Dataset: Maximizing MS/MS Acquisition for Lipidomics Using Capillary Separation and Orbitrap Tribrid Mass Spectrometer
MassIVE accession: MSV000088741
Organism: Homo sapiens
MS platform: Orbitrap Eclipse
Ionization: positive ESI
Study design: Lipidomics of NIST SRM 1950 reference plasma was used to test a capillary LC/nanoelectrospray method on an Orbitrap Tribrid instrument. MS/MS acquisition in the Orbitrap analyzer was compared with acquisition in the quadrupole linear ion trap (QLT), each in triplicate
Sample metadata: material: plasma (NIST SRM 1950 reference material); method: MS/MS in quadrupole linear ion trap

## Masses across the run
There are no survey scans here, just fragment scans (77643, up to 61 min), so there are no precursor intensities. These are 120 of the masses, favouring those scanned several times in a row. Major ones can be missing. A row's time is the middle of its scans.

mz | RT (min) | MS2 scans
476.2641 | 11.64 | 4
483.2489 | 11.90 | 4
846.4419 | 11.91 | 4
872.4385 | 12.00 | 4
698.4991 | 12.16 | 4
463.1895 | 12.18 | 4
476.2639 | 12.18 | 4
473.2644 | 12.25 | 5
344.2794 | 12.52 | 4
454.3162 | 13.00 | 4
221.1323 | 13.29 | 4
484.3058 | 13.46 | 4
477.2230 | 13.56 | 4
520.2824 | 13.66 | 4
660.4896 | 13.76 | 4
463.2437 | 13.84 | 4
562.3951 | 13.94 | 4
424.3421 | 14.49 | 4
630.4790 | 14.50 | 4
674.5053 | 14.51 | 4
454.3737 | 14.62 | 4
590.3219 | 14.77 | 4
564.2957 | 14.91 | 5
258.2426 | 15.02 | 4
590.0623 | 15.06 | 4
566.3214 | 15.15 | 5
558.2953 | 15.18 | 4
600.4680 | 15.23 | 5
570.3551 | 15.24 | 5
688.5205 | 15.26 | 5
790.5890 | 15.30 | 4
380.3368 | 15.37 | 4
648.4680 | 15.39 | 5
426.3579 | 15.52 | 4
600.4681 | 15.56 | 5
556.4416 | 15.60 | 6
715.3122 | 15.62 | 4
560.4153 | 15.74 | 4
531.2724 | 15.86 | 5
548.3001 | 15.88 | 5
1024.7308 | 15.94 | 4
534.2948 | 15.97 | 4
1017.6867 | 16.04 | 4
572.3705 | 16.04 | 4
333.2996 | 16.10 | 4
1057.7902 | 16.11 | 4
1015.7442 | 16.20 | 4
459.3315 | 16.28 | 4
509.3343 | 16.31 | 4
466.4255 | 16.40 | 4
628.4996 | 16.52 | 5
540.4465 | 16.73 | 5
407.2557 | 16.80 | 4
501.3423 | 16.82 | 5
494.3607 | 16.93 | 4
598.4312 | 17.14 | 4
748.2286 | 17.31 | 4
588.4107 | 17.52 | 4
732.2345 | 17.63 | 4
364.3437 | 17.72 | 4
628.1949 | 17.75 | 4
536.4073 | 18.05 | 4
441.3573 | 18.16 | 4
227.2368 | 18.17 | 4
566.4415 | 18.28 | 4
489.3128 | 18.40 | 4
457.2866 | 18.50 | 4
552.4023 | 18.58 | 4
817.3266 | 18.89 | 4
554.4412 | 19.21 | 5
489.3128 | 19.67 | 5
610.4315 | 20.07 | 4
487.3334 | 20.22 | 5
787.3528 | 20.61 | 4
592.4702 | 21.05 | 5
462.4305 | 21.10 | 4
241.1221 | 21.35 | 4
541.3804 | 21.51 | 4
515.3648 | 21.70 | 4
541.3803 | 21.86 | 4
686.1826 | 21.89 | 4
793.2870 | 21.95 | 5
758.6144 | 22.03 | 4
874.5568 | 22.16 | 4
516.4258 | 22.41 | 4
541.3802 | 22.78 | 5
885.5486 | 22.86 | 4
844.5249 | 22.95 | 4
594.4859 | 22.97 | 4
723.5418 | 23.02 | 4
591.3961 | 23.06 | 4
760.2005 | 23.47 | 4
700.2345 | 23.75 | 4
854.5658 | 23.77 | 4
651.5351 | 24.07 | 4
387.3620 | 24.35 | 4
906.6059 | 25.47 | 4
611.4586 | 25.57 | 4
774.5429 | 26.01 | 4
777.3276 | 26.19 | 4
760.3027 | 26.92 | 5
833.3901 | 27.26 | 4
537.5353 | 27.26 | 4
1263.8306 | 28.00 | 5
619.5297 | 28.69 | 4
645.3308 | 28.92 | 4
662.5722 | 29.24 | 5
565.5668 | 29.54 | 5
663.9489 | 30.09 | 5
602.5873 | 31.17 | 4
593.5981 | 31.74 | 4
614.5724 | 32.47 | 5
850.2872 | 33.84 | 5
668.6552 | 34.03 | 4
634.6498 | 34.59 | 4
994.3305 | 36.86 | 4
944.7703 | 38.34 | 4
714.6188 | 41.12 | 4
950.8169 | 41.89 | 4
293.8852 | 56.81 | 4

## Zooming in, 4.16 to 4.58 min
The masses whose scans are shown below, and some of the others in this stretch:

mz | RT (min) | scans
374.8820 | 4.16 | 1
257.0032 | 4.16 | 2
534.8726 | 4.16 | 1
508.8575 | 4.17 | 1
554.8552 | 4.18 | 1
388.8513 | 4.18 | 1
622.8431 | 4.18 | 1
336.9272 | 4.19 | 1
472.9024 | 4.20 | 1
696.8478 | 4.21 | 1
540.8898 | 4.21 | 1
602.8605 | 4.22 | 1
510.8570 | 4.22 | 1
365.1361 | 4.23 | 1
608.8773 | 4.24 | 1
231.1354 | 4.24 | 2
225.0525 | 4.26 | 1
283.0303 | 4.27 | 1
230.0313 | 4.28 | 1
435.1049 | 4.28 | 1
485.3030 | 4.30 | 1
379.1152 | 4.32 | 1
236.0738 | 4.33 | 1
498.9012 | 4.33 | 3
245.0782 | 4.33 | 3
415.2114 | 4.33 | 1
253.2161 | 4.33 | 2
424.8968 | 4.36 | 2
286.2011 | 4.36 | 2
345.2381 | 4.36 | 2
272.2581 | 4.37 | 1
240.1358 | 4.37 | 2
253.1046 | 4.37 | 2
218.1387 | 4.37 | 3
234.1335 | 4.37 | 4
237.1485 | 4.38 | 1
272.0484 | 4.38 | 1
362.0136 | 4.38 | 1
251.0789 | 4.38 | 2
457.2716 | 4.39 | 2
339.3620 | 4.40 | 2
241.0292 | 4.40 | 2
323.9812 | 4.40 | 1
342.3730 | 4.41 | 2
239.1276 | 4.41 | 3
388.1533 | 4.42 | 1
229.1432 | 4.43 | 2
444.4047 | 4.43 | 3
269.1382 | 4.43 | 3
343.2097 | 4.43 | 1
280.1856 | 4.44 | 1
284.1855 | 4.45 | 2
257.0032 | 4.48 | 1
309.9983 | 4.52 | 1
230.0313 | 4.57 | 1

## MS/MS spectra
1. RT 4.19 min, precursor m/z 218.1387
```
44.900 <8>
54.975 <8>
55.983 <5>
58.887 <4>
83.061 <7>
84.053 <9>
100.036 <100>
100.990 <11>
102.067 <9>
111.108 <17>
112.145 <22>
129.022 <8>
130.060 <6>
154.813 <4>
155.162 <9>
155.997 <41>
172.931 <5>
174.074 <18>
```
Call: Ion formula probably C10H20NO4+. Some main peaks are unassigned, so the spectrum may be mixed.

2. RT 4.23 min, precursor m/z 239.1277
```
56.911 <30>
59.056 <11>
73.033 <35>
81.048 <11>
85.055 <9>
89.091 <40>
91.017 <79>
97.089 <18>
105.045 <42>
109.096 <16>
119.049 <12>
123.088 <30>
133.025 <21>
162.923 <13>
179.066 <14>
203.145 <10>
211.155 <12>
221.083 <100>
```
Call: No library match. No formula scored well.

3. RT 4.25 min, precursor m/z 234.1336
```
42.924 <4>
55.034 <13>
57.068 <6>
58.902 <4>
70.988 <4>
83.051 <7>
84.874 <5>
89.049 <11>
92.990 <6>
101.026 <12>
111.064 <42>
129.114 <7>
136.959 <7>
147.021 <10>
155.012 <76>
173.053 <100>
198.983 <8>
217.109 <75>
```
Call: Ion formula probably C10H20NO5+. Some main peaks are unassigned, so the spectrum may be mixed.

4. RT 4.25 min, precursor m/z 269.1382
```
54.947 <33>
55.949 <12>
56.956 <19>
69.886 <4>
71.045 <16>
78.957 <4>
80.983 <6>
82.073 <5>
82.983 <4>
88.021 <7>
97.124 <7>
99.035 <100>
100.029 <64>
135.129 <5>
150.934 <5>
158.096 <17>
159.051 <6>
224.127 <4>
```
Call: Ion formula probably C14H21O5+. This ion alone may not settle the call. Some main peaks are unassigned, so the spectrum may be mixed.

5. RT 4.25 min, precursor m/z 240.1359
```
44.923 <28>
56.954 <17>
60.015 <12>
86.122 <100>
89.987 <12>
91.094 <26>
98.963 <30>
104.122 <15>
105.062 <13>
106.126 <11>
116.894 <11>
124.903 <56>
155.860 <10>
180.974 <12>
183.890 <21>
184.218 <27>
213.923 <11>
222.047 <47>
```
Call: Ion formula C11H23KNO2+; adduct and structure open. This ion alone may not settle the call. Some main peaks are unassigned, so the spectrum may be mixed.

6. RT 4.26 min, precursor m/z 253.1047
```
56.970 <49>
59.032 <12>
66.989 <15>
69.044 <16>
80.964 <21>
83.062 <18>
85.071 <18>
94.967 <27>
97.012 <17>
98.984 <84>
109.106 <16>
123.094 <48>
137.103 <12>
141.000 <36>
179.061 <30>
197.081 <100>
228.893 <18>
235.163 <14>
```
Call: Ion formula probably C11H18NaO5+. Some main peaks are unassigned, so the spectrum may be mixed.

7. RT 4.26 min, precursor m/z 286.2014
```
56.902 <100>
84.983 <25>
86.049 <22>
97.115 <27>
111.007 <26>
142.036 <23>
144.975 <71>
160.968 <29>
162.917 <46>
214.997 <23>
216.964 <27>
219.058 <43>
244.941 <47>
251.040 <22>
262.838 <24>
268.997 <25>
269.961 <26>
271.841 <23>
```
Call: Ion formula probably C15H28NO4+. Some main peaks are unassigned, so the spectrum may be mixed.

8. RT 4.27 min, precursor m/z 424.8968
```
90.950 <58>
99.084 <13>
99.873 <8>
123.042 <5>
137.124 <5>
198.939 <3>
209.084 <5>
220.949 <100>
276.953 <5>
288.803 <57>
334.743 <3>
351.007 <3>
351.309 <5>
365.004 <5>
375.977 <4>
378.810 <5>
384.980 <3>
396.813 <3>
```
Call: Likely inorganic or metal-containing ion.

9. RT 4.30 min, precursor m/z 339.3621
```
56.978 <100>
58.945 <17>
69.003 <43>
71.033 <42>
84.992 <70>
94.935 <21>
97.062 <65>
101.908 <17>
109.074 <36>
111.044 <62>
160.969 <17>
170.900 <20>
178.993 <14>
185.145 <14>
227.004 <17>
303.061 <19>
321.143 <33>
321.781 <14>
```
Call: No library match. No formula scored well.

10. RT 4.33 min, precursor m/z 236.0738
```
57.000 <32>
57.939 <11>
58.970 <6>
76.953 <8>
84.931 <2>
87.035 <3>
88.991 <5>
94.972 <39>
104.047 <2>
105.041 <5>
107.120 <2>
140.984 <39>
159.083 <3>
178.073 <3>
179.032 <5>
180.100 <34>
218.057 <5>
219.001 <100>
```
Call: Ion formula probably C12H14NO2S+. This scan alone may not settle the call. Some main peaks are unassigned, so the spectrum may be mixed.

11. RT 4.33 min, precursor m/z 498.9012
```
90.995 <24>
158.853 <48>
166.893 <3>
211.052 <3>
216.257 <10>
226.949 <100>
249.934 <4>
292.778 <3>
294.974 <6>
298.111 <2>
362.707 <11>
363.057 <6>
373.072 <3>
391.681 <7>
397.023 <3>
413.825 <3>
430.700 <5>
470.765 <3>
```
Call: Likely salt cluster ion.

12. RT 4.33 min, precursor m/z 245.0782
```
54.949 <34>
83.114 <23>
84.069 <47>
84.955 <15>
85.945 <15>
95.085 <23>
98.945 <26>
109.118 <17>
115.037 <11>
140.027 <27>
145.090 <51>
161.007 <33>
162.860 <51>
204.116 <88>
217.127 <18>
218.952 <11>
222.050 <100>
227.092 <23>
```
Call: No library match. No formula scored well.

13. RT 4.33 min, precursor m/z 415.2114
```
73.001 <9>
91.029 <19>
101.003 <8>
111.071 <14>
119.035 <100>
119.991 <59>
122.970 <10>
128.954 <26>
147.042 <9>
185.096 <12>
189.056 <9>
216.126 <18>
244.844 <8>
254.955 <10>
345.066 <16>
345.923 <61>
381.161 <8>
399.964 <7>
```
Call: Ion formula probably C24H31O6+. This scan alone may not settle the call. Some main peaks are unassigned, so the spectrum may be mixed.

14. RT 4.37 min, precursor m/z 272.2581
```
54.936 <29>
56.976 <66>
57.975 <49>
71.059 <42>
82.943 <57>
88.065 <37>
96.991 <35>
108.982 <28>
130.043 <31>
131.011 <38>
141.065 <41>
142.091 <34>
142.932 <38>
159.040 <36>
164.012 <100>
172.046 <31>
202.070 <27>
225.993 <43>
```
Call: Ion formula probably C16H34NO2+. Some main peaks are unassigned, so the spectrum may be mixed.

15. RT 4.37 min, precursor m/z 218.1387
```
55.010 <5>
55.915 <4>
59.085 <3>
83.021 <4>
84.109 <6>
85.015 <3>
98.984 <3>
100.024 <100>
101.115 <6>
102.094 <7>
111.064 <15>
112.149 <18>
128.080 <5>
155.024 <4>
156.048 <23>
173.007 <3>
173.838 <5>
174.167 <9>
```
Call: Ion formula probably C10H20NO4+. Some main peaks are unassigned, so the spectrum may be mixed.

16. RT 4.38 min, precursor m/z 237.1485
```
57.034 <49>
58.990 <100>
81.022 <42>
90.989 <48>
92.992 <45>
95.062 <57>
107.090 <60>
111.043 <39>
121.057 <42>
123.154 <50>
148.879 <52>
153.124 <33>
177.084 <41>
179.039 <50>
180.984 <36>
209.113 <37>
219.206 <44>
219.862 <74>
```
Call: Ion formula probably C14H21O3+. Some main peaks are unassigned, so the spectrum may be mixed.

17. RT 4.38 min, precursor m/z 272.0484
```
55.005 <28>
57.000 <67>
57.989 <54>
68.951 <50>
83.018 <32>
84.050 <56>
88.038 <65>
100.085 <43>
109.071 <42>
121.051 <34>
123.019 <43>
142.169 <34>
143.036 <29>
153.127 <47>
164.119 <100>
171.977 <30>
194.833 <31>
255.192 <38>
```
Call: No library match. No formula scored well.

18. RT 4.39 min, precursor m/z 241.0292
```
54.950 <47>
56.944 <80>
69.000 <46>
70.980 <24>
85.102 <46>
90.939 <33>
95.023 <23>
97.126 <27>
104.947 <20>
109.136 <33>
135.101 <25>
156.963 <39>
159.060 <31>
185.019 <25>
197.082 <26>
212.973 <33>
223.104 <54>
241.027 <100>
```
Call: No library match. No formula scored well.

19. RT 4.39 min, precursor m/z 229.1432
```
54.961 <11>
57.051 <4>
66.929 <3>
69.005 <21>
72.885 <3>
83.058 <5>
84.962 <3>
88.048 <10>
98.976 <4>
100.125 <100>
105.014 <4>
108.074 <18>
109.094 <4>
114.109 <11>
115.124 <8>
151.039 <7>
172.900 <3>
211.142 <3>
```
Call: Ion formula probably C12H21O4+.

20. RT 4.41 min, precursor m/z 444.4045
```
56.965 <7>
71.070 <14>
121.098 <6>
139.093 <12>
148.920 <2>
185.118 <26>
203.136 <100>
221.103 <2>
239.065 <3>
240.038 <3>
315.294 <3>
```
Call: Ion formula C26H54NO4+; adduct and structure open. This scan alone may not settle the call. Some main peaks are unassigned, so the spectrum may be mixed.

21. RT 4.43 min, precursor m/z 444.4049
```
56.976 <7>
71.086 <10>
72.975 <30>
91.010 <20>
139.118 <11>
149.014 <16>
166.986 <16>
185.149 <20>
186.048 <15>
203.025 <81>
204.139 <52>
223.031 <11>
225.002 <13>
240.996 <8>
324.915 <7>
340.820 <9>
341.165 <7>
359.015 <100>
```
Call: Ion formula probably C26H54NO4+. Some main peaks are unassigned, so the spectrum may be mixed.

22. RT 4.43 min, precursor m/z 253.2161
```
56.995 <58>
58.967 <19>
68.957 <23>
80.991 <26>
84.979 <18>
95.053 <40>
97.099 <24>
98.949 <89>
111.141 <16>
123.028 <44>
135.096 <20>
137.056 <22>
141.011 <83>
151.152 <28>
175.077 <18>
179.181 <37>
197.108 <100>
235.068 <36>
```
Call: Ion formula probably C16H29O2+. Some main peaks are unassigned, so the spectrum may be mixed.

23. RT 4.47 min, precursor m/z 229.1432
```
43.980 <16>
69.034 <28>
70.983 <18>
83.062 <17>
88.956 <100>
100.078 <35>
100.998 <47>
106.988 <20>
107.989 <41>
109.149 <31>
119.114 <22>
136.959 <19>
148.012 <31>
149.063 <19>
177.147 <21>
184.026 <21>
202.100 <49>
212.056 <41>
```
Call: Ion formula probably C12H21O4+. This ion alone may not settle the call. Some main peaks are unassigned, so the spectrum may be mixed.

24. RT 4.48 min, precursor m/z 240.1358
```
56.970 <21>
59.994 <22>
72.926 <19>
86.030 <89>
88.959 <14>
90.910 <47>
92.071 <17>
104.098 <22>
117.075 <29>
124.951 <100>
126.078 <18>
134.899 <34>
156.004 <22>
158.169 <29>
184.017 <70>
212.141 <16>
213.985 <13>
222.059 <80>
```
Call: Ion formula probably C11H23KNO2+. This ion alone may not settle the call. Some main peaks are unassigned, so the spectrum may be mixed.

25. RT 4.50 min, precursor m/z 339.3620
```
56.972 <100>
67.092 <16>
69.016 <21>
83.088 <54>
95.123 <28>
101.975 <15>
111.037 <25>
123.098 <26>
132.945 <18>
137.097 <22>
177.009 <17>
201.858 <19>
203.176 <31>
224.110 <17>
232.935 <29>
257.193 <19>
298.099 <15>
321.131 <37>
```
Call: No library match. No formula scored well.

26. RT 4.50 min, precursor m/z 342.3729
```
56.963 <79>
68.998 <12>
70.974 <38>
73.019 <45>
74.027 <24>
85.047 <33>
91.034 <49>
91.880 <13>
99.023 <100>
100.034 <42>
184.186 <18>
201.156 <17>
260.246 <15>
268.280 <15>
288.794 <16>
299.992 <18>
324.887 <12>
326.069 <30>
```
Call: Ion formula probably C22H48NO+. Some main peaks are unassigned, so the spectrum may be mixed.

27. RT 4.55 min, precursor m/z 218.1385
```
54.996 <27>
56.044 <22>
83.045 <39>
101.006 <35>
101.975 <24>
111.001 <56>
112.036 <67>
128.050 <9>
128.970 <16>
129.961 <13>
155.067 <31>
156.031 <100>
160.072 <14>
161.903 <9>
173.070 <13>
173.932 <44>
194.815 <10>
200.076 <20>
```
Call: Ion formula probably C10H20NO4+. Some main peaks are unassigned, so the spectrum may be mixed.

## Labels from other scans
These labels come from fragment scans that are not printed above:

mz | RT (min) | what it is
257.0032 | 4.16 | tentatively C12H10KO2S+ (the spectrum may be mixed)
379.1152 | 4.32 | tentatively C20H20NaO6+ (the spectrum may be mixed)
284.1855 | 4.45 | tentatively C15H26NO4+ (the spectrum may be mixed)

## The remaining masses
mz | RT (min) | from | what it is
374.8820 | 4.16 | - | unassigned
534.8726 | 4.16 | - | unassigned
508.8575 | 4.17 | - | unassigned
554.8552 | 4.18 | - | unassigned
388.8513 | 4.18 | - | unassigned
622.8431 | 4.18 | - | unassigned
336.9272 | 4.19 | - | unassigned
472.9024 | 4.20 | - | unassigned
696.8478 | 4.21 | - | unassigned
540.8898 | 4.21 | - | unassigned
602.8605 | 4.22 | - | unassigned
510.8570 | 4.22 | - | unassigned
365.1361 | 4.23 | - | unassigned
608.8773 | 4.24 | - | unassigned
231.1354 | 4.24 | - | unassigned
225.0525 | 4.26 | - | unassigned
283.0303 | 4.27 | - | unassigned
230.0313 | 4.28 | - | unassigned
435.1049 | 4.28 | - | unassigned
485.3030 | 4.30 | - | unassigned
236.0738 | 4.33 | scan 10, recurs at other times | tentatively C12H14NO2S+ (the spectrum may be mixed) (perhaps background, or a peak's tail)
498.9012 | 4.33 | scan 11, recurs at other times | probably a salt cluster ion (perhaps background, or a peak's tail)
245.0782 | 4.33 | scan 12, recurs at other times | unassigned (perhaps background, or a peak's tail)
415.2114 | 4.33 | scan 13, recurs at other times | tentatively C24H31O6+ (the spectrum may be mixed) (perhaps background, or a peak's tail)
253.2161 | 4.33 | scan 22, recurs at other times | tentatively C16H29O2+ (the spectrum may be mixed) (perhaps background, or a peak's tail)
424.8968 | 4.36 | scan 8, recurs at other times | probably an inorganic or metal-containing ion (perhaps background, or a peak's tail)
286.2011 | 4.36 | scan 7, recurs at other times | tentatively C15H28NO4+ (the spectrum may be mixed) (perhaps background, or a peak's tail)
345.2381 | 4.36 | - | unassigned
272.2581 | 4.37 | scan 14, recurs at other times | tentatively C16H34NO2+ (the spectrum may be mixed) (perhaps background, or a peak's tail)
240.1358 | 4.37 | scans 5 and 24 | probably C11H23KNO2+ (the spectrum may be mixed)
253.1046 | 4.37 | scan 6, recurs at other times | tentatively C11H18NaO5+ (the spectrum may be mixed) (perhaps background, or a peak's tail)
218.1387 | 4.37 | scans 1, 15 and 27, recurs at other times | tentatively C10H20NO4+ (the spectrum may be mixed) (perhaps background, or a peak's tail)
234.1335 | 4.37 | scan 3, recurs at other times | tentatively C10H20NO5+ (the spectrum may be mixed) (perhaps background, or a peak's tail)
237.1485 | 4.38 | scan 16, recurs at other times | tentatively C14H21O3+ (the spectrum may be mixed) (perhaps background, or a peak's tail)
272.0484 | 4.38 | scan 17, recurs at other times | unassigned (perhaps background, or a peak's tail)
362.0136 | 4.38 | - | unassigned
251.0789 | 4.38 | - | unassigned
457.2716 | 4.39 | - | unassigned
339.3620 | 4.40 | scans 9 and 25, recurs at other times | unassigned (perhaps background, or a peak's tail)
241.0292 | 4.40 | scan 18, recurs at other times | unassigned (perhaps background, or a peak's tail)
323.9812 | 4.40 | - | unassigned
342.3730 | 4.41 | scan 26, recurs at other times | tentatively C22H48NO+ (the spectrum may be mixed) (perhaps background, or a peak's tail)
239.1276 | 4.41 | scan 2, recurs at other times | unassigned (perhaps background, or a peak's tail)
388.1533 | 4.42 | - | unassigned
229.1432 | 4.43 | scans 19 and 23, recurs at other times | tentatively C12H21O4+ (perhaps background, or a peak's tail)
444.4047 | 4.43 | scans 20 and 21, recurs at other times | probably C26H54NO4+ (the spectrum may be mixed) (perhaps background, or a peak's tail)
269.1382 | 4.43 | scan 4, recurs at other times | tentatively C14H21O5+ (the spectrum may be mixed) (perhaps background, or a peak's tail)
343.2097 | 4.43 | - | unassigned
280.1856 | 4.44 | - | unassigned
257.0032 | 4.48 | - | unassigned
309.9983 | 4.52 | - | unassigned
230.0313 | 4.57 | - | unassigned